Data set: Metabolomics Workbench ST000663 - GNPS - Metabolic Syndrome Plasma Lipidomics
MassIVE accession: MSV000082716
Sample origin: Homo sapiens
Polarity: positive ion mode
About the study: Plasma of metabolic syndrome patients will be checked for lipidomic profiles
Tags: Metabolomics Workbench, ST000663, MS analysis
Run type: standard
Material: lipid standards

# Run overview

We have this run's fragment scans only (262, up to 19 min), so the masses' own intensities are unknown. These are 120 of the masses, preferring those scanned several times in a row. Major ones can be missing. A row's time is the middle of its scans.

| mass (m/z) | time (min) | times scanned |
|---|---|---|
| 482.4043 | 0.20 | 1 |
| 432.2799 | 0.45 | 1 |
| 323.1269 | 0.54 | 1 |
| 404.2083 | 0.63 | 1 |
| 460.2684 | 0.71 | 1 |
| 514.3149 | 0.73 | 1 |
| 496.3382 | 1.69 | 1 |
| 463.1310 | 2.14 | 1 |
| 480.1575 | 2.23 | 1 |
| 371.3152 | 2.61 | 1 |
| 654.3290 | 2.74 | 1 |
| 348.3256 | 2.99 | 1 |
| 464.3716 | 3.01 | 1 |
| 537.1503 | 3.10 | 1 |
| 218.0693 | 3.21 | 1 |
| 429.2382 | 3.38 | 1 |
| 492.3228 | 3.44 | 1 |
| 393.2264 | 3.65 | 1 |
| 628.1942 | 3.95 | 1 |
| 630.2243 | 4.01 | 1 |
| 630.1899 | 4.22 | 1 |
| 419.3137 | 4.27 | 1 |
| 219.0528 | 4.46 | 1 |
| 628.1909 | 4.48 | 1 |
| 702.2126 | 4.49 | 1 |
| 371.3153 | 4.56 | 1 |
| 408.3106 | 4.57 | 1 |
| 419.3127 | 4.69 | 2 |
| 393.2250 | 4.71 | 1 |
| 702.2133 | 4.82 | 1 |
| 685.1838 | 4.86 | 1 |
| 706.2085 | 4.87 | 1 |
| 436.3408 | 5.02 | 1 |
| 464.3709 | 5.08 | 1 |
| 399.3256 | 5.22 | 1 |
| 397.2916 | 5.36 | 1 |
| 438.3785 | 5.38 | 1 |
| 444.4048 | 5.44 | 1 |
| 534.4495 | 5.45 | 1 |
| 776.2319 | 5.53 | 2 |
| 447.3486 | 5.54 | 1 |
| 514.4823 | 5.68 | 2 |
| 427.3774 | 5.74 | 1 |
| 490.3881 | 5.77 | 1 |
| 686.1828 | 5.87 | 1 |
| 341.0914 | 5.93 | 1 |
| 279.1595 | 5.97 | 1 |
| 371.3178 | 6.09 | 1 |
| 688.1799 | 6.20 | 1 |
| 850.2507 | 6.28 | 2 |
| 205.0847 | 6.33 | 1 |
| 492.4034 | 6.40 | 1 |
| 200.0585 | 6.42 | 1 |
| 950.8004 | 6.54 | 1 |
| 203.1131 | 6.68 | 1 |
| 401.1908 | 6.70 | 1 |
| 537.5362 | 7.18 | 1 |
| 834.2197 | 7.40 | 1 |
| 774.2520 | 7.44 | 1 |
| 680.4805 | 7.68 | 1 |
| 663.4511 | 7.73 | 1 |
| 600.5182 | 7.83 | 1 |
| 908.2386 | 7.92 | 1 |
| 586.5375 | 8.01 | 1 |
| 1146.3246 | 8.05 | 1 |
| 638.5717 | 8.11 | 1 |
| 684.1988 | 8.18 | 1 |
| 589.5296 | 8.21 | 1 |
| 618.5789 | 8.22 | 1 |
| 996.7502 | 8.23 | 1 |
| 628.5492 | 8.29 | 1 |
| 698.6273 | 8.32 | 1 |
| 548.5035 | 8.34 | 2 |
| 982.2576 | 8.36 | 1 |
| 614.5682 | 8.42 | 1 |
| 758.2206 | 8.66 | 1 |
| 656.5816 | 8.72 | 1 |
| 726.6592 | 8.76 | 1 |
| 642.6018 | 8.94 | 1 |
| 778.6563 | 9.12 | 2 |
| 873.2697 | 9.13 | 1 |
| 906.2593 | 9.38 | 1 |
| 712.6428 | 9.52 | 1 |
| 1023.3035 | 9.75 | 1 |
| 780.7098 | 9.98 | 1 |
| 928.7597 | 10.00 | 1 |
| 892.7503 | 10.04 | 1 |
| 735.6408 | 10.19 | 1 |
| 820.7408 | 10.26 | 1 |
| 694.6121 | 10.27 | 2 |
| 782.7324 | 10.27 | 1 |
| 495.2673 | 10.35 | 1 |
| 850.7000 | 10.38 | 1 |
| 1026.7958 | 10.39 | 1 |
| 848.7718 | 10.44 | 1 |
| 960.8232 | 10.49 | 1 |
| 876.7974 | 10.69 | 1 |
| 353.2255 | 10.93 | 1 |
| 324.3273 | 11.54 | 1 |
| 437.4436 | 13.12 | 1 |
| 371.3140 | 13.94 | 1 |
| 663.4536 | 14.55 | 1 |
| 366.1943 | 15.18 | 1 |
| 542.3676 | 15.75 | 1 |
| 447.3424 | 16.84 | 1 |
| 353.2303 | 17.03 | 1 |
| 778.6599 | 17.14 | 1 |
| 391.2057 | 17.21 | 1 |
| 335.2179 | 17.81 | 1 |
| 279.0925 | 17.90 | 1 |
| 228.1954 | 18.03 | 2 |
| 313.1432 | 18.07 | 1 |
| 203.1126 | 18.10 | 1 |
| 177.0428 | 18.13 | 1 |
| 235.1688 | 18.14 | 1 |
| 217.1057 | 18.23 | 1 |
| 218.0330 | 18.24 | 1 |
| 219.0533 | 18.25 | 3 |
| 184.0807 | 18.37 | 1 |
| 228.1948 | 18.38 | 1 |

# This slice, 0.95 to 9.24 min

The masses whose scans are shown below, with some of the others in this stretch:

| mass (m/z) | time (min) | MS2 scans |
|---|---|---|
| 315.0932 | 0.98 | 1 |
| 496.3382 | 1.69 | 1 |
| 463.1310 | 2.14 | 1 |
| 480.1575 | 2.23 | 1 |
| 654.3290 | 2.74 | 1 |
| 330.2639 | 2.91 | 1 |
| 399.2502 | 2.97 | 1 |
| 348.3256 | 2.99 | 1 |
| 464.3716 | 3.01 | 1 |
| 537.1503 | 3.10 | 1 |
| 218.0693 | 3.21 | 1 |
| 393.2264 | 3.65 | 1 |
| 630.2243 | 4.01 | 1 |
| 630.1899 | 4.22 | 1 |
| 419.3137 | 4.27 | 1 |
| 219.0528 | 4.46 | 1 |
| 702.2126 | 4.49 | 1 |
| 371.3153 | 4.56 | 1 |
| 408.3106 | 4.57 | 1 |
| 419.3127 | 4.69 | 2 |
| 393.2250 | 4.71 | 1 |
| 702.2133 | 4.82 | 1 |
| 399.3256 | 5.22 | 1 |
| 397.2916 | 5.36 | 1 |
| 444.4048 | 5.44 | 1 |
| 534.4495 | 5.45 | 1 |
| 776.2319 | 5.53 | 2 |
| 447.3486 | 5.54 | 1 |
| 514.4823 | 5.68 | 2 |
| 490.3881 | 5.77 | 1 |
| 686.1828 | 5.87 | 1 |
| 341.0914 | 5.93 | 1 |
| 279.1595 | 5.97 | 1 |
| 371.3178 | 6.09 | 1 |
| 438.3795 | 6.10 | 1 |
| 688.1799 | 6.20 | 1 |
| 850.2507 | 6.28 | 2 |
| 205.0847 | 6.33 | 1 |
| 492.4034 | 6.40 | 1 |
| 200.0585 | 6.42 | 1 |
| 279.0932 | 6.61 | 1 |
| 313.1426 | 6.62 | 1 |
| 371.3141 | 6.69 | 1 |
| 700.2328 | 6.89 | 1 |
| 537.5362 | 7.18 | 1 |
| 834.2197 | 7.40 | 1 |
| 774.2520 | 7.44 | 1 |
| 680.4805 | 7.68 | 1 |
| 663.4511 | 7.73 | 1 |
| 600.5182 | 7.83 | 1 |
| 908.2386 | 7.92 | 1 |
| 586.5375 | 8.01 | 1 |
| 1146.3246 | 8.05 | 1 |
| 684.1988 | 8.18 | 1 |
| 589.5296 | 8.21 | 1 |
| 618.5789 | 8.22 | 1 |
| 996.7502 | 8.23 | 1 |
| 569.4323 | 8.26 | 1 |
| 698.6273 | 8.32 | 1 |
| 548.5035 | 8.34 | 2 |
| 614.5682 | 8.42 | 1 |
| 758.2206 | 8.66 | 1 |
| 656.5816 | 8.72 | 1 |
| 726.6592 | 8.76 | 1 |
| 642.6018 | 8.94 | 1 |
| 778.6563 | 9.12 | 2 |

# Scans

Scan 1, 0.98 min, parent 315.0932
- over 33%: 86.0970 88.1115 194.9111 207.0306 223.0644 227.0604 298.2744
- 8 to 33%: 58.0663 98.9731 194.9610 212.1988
Reads as siloxane background ion. This scan alone may not settle the call. Confidence 0.93.

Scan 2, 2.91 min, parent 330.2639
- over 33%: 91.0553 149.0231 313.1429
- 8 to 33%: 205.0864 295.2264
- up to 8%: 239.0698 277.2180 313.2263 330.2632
Composition C18H36NO4+; not identified further.

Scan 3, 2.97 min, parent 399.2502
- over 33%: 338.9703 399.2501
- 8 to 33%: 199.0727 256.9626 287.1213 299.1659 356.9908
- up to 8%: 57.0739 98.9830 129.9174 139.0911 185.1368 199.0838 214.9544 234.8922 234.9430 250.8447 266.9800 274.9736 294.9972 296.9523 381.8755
Ion formula probably C18H40O7P+.

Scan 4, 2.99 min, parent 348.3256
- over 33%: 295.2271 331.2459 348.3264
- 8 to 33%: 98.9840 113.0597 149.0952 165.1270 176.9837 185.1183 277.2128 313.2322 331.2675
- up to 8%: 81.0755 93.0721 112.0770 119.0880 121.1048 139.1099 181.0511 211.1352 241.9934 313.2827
Ion formula probably C23H42NO+. Some main peaks are unassigned, so the spectrum may be mixed.

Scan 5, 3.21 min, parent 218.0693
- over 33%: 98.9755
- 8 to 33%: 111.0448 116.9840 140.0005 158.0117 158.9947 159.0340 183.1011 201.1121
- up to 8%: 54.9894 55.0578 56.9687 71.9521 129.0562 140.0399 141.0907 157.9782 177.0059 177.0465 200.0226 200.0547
Probably not a sample metabolite as such: calcium adduct ion, CaC7H16NO4+. Confidence 0.62.

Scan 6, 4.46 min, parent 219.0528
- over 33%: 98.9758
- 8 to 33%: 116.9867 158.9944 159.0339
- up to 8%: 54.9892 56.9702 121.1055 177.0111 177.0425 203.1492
Reads as metal adduct ion. Confidence 0.60.

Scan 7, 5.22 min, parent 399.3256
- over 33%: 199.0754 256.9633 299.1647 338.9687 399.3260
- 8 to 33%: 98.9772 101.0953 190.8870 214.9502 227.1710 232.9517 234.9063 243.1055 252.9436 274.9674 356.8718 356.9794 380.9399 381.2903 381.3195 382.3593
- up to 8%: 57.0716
Ion formula probably C27H43O2+.

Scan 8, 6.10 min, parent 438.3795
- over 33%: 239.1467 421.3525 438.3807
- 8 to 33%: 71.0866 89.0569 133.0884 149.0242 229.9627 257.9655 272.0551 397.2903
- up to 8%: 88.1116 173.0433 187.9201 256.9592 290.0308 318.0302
Precursor loses NH3 to 421.3525. Fragments with one fitting formula: 71.0866 C5H11+.

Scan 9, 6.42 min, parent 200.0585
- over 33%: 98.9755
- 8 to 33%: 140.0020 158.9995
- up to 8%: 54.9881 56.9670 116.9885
Probably not a sample metabolite as such: calcium adduct ion, CaC7H14NO3+. Confidence 0.58.

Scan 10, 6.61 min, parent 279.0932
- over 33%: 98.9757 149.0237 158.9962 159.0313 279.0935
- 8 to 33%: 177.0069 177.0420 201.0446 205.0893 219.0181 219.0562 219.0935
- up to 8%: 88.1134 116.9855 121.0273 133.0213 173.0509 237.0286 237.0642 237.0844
Composition C18H16OP+; not identified further. Some main peaks are unassigned, so the spectrum may be mixed.

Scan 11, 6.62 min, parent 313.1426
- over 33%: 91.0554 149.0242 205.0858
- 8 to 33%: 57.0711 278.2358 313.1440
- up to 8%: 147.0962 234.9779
Likely Benzyl butyl phthalate, CCCCOC(=O)c1ccccc1C(=O)OCc1ccccc1 or a close isomer (C19H20O4, [M+H]+). Confidence 0.80.
Structure candidates for C19H20O4 [M+H]+, most likely first: 0.44 Benzyl butyl phthalate, CCCCOC(=O)c1ccccc1C(=O)OCc1ccccc1 | 0.56 other
Fragment ions: 313.1440 = C19H21O4+ (precursor) | 205.0858 = C12H13O3+ | 149.0242 = C8H5O3+ | 91.0554 = C7H7+ | 57.0711 = C4H9+

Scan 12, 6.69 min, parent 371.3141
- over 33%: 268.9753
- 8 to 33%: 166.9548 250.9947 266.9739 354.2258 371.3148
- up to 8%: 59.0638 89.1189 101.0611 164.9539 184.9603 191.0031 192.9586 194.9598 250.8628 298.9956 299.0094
Ion formula probably C22H43O4+. This spectrum alone may not be enough to confirm it. Some main peaks are unassigned, so the spectrum may be mixed.

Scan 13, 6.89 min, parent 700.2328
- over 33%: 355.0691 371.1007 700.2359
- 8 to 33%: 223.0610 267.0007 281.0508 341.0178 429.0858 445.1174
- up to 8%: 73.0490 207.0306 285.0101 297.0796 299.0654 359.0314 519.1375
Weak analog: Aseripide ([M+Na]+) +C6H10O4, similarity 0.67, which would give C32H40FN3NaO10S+.

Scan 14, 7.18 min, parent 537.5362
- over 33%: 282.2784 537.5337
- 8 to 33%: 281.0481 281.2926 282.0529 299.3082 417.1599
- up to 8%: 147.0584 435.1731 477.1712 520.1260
[M+H]+ of C34H68N2O2; a weak lead is N-[2-(hexadecanoylamino)ethyl]hexadecanamide, CCCCCCCCCCCCCCCC(=O)NCCNC(=O)CCCCCCCCCCCCCCC or something close to it. Confidence 0.69.
Fragment ions: 537.5337 = C34H69N2O2+ (precursor) | 299.3082 = C18H39N2O+ | 282.2784 = C18H36NO+

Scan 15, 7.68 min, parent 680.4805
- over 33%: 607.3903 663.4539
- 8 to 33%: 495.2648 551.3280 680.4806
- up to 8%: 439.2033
Likely Tris(2,4-di-tert-butylphenyl)phosphate, CC(C)(C)c1ccc(OP(=O)(Oc2ccc(C(C)(C)C)cc2C(C)(C)C)Oc2ccc(C(C)(C)C)cc2C(C)(C)C)c(C(C)(C)C)c1 or a close isomer (C42H63O4P, [M+NH4]+). Confidence 0.78. Class: Organic phosphoric acids and derivatives.
Structure candidates for C42H63O4P [M+NH4]+, most likely first: 0.39 Tris(2,4-di-tert-butylphenyl)phosphate, CC(C)(C)c1ccc(OP(=O)(Oc2ccc(C(C)(C)C)cc2C(C)(C)C)Oc2ccc(C(C)(C)C)cc2C(C)(C)C)c(C(C)(C)C)c1 | 0.04 tris(3,5-ditert-butylphenyl) phosphate, CC(C)(C)c1cc(OP(=O)(Oc2cc(C(C)(C)C)cc(C(C)(C)C)c2)Oc2cc(C(C)(C)C)cc(C(C)(C)C)c2)cc(C(C)(C)C)c1 | 0.57 other
Fragment ions: 680.4806 = C42H67NO4P+ (precursor) | 663.4539 = C42H64O4P+ (loss of NH3) | 607.3903 = C38H56O4P+ (loss of C4H11N) | 551.3280 = C34H48O4P+ | 495.2648 = C30H40O4P+ | 439.2033 = C26H32O4P+

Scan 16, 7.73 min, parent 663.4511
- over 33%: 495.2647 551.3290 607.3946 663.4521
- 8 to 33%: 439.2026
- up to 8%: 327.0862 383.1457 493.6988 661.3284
Elutes with scan 15, and together they fit one molecule, C42H63O4P, as [M+NH4]+ there and [M+H]+ here. Level 2: Tris(2,4-di-tert-butylphenyl)phosphate | C42H63O4P | [M+H]+ | CC(C)(C)c1ccc(OP(=O)(Oc2ccc(C(C)(C)C)cc2C(C)(C)C)Oc2ccc(C(C)(C)C)cc2C(C)(C)C)c(C(C)(C)C)c1.
Fragment ions: 663.4521 = C42H64O4P+ (precursor) | 607.3946 = C38H56O4P+ (loss of C4H8) | 551.3290 = C34H48O4P+ | 495.2647 = C30H40O4P+ | 439.2026 = C26H32O4P+

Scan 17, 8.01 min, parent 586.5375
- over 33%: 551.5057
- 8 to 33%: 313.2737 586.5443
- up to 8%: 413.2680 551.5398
Ion formula probably C35H72NO5+.
Fragment ions: 586.5443 = C35H72NO5+ (precursor) | 551.5057 = C35H67O4+ (loss of H2O + NH3) | 313.2737 = C19H37O3+

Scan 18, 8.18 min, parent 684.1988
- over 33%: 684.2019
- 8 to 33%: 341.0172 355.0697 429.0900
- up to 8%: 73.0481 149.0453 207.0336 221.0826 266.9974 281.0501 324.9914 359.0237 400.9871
Reads as siloxane background ion. Confidence 0.95.

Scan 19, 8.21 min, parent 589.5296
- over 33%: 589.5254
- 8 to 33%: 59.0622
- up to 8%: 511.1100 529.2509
Composition C37H69N2O3+; not identified further. Another ion of the same compound would help confirm this.

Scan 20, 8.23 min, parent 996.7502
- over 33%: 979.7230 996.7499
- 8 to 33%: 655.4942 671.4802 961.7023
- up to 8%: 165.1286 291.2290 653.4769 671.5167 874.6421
Ion formula probably C60H102NO10+. Confidence 0.60.
Fragment ions: 996.7499 = C60H102NO10+ (precursor) | 979.7230 = C60H99O10+ (loss of NH3) | 655.4942 = C41H67O6+

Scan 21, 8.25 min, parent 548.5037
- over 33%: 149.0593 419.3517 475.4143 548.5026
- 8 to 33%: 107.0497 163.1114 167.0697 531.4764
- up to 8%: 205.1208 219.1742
Likely Irganox 1076, CCCCCCCCCCCCCCCCCCOC(=O)CCc1cc(C(C)(C)C)c(O)c(C(C)(C)C)c1 or a close isomer (C35H62O3, [M+NH4]+). Confidence 0.90. Class: Fatty Acyls.
Structure candidates for C35H62O3 [M+NH4]+, most likely first: 0.41 Irganox 1076, CCCCCCCCCCCCCCCCCCOC(=O)CCc1cc(C(C)(C)C)c(O)c(C(C)(C)C)c1 | 0.59 other
Fragment ions: 548.5026 = C35H66NO3+ (precursor) | 531.4764 = C35H63O3+ (loss of NH3) | 475.4143 = C31H55O3+ (loss of C4H11N) | 419.3517 = C27H47O3+ | 219.1742 = C15H23O+ | 167.0697 = C9H11O3+ | 163.1114 = C11H15O+ | 149.0593 = C9H9O2+ | 107.0497 = C7H7O+

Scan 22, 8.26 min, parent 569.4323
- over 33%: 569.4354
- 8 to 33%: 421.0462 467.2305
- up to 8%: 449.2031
Comes out with scan 21, and the two masses fit one molecule, C35H62O3, as [M+NH4]+ there and [M+K]+ here. That would make the ion C35H62KO3+.

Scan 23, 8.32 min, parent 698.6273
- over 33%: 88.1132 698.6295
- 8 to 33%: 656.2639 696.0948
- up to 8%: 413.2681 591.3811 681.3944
Ion formula probably C42H84NO6+. Confidence 0.50.
Fragment ions: 698.6295 = C42H84NO6+ (precursor) | 88.1132 = C5H14N+

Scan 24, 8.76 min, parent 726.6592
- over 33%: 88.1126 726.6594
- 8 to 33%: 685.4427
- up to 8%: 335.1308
Ion formula probably C44H88NO6+. This scan alone may not settle the call. Confidence 0.88.

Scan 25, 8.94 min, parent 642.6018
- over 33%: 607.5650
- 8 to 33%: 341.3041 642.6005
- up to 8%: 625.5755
Ion formula probably C39H80NO5+.
Fragment ions: 642.6005 = C39H80NO5+ (precursor) | 607.5650 = C39H75O4+ (loss of H2O + NH3) | 341.3041 = C21H41O3+

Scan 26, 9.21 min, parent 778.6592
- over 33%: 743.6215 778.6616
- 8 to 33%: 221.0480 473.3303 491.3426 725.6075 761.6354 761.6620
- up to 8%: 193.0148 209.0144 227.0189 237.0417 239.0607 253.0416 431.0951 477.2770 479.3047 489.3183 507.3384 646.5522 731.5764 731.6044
Precursor loses NH3 to 761.6354, H2O + NH3 to 743.6215.

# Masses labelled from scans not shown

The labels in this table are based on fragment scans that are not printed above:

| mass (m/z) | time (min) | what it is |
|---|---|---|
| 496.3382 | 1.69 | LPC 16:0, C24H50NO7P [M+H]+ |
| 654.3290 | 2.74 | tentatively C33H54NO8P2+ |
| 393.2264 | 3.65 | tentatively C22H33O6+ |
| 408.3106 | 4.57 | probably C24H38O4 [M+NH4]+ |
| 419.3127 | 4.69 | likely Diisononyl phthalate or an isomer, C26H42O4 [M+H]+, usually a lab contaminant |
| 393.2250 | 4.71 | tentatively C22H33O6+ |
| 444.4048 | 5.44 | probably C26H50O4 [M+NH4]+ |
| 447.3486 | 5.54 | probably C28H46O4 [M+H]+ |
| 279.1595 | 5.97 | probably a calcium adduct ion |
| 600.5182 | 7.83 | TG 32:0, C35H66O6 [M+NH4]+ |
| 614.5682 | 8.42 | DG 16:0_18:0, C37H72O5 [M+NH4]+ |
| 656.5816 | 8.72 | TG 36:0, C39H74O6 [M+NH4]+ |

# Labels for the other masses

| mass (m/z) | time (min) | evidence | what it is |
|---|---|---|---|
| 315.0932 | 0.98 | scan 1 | probably a siloxane background ion |
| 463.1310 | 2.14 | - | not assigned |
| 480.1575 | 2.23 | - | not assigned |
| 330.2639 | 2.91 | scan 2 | probably C18H36NO4+ |
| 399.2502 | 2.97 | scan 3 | tentatively C18H40O7P+ |
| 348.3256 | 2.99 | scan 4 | tentatively C23H42NO+ (the spectrum may be mixed) |
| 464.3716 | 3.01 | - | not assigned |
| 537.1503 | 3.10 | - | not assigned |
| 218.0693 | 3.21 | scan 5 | probably a calcium adduct ion |
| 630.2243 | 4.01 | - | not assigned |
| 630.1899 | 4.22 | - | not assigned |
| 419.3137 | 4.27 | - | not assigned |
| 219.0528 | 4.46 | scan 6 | probably a metal adduct ion |
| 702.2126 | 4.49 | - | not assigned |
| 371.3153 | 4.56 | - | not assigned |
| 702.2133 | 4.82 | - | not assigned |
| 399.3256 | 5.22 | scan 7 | tentatively C27H43O2+ |
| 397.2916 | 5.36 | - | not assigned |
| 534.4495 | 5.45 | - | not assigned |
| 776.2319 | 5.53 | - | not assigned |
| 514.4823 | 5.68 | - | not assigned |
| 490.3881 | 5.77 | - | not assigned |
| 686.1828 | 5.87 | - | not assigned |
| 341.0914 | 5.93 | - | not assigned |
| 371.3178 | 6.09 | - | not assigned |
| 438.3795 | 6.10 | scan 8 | not assigned |
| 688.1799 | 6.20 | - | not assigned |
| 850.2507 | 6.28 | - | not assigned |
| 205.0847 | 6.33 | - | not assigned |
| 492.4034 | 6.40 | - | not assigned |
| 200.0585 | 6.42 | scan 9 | probably a calcium adduct ion |
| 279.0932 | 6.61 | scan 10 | probably C18H16OP+ (the spectrum may be mixed) |
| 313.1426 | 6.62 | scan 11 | likely Benzyl butyl phthalate or an isomer, C19H20O4 [M+H]+, usually a lab contaminant |
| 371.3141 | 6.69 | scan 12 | tentatively C22H43O4+ (the spectrum may be mixed) |
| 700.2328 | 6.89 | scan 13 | not assigned |
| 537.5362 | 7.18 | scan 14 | tentatively N-[2-(hexadecanoylamino)ethyl]hexadecanamide or an isomer, C34H68N2O2 [M+H]+, usually a lab contaminant |
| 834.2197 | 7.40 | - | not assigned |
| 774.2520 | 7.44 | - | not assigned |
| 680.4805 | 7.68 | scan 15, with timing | probably [M+NH4]+ of the molecule that gives 663.4511 (putatively Tris(2,4-di-tert-butylphenyl)phosphate), usually a lab contaminant |
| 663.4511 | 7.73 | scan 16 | putatively Tris(2,4-di-tert-butylphenyl)phosphate, C42H63O4P [M+H]+, usually a lab contaminant |
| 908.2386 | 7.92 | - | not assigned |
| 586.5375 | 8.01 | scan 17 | tentatively C35H72NO5+ |
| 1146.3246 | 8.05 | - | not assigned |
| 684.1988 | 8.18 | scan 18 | probably a siloxane background ion |
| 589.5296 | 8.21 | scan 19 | probably C37H69N2O3+ |
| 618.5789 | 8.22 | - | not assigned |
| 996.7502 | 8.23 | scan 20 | tentatively C60H102NO10+ |
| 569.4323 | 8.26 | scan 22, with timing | probably [M+K]+ of the molecule that gives 548.5035 (likely Irganox 1076 or an isomer), usually a lab contaminant |
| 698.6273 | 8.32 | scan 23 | tentatively C42H84NO6+ |
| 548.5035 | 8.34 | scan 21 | likely Irganox 1076 or an isomer, C35H62O3 [M+NH4]+, usually a lab contaminant |
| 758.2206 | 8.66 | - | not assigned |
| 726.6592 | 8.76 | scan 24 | tentatively C44H88NO6+ |
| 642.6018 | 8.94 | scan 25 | tentatively C39H80NO5+ |
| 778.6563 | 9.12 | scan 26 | not assigned |

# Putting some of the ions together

- At 7.73 min, 2 masses probably come from one molecule, putatively Tris(2,4-di-tert-butylphenyl)phosphate (C42H63O4P), usually a lab contaminant: 663.4511 [M+H]+ and 680.4805 [M+NH4]+.
- At 8.34 min, 2 masses probably come from one molecule, likely Irganox 1076 or an isomer (C35H62O3), usually a lab contaminant: 548.5035 [M+NH4]+ and 569.4323 [M+K]+.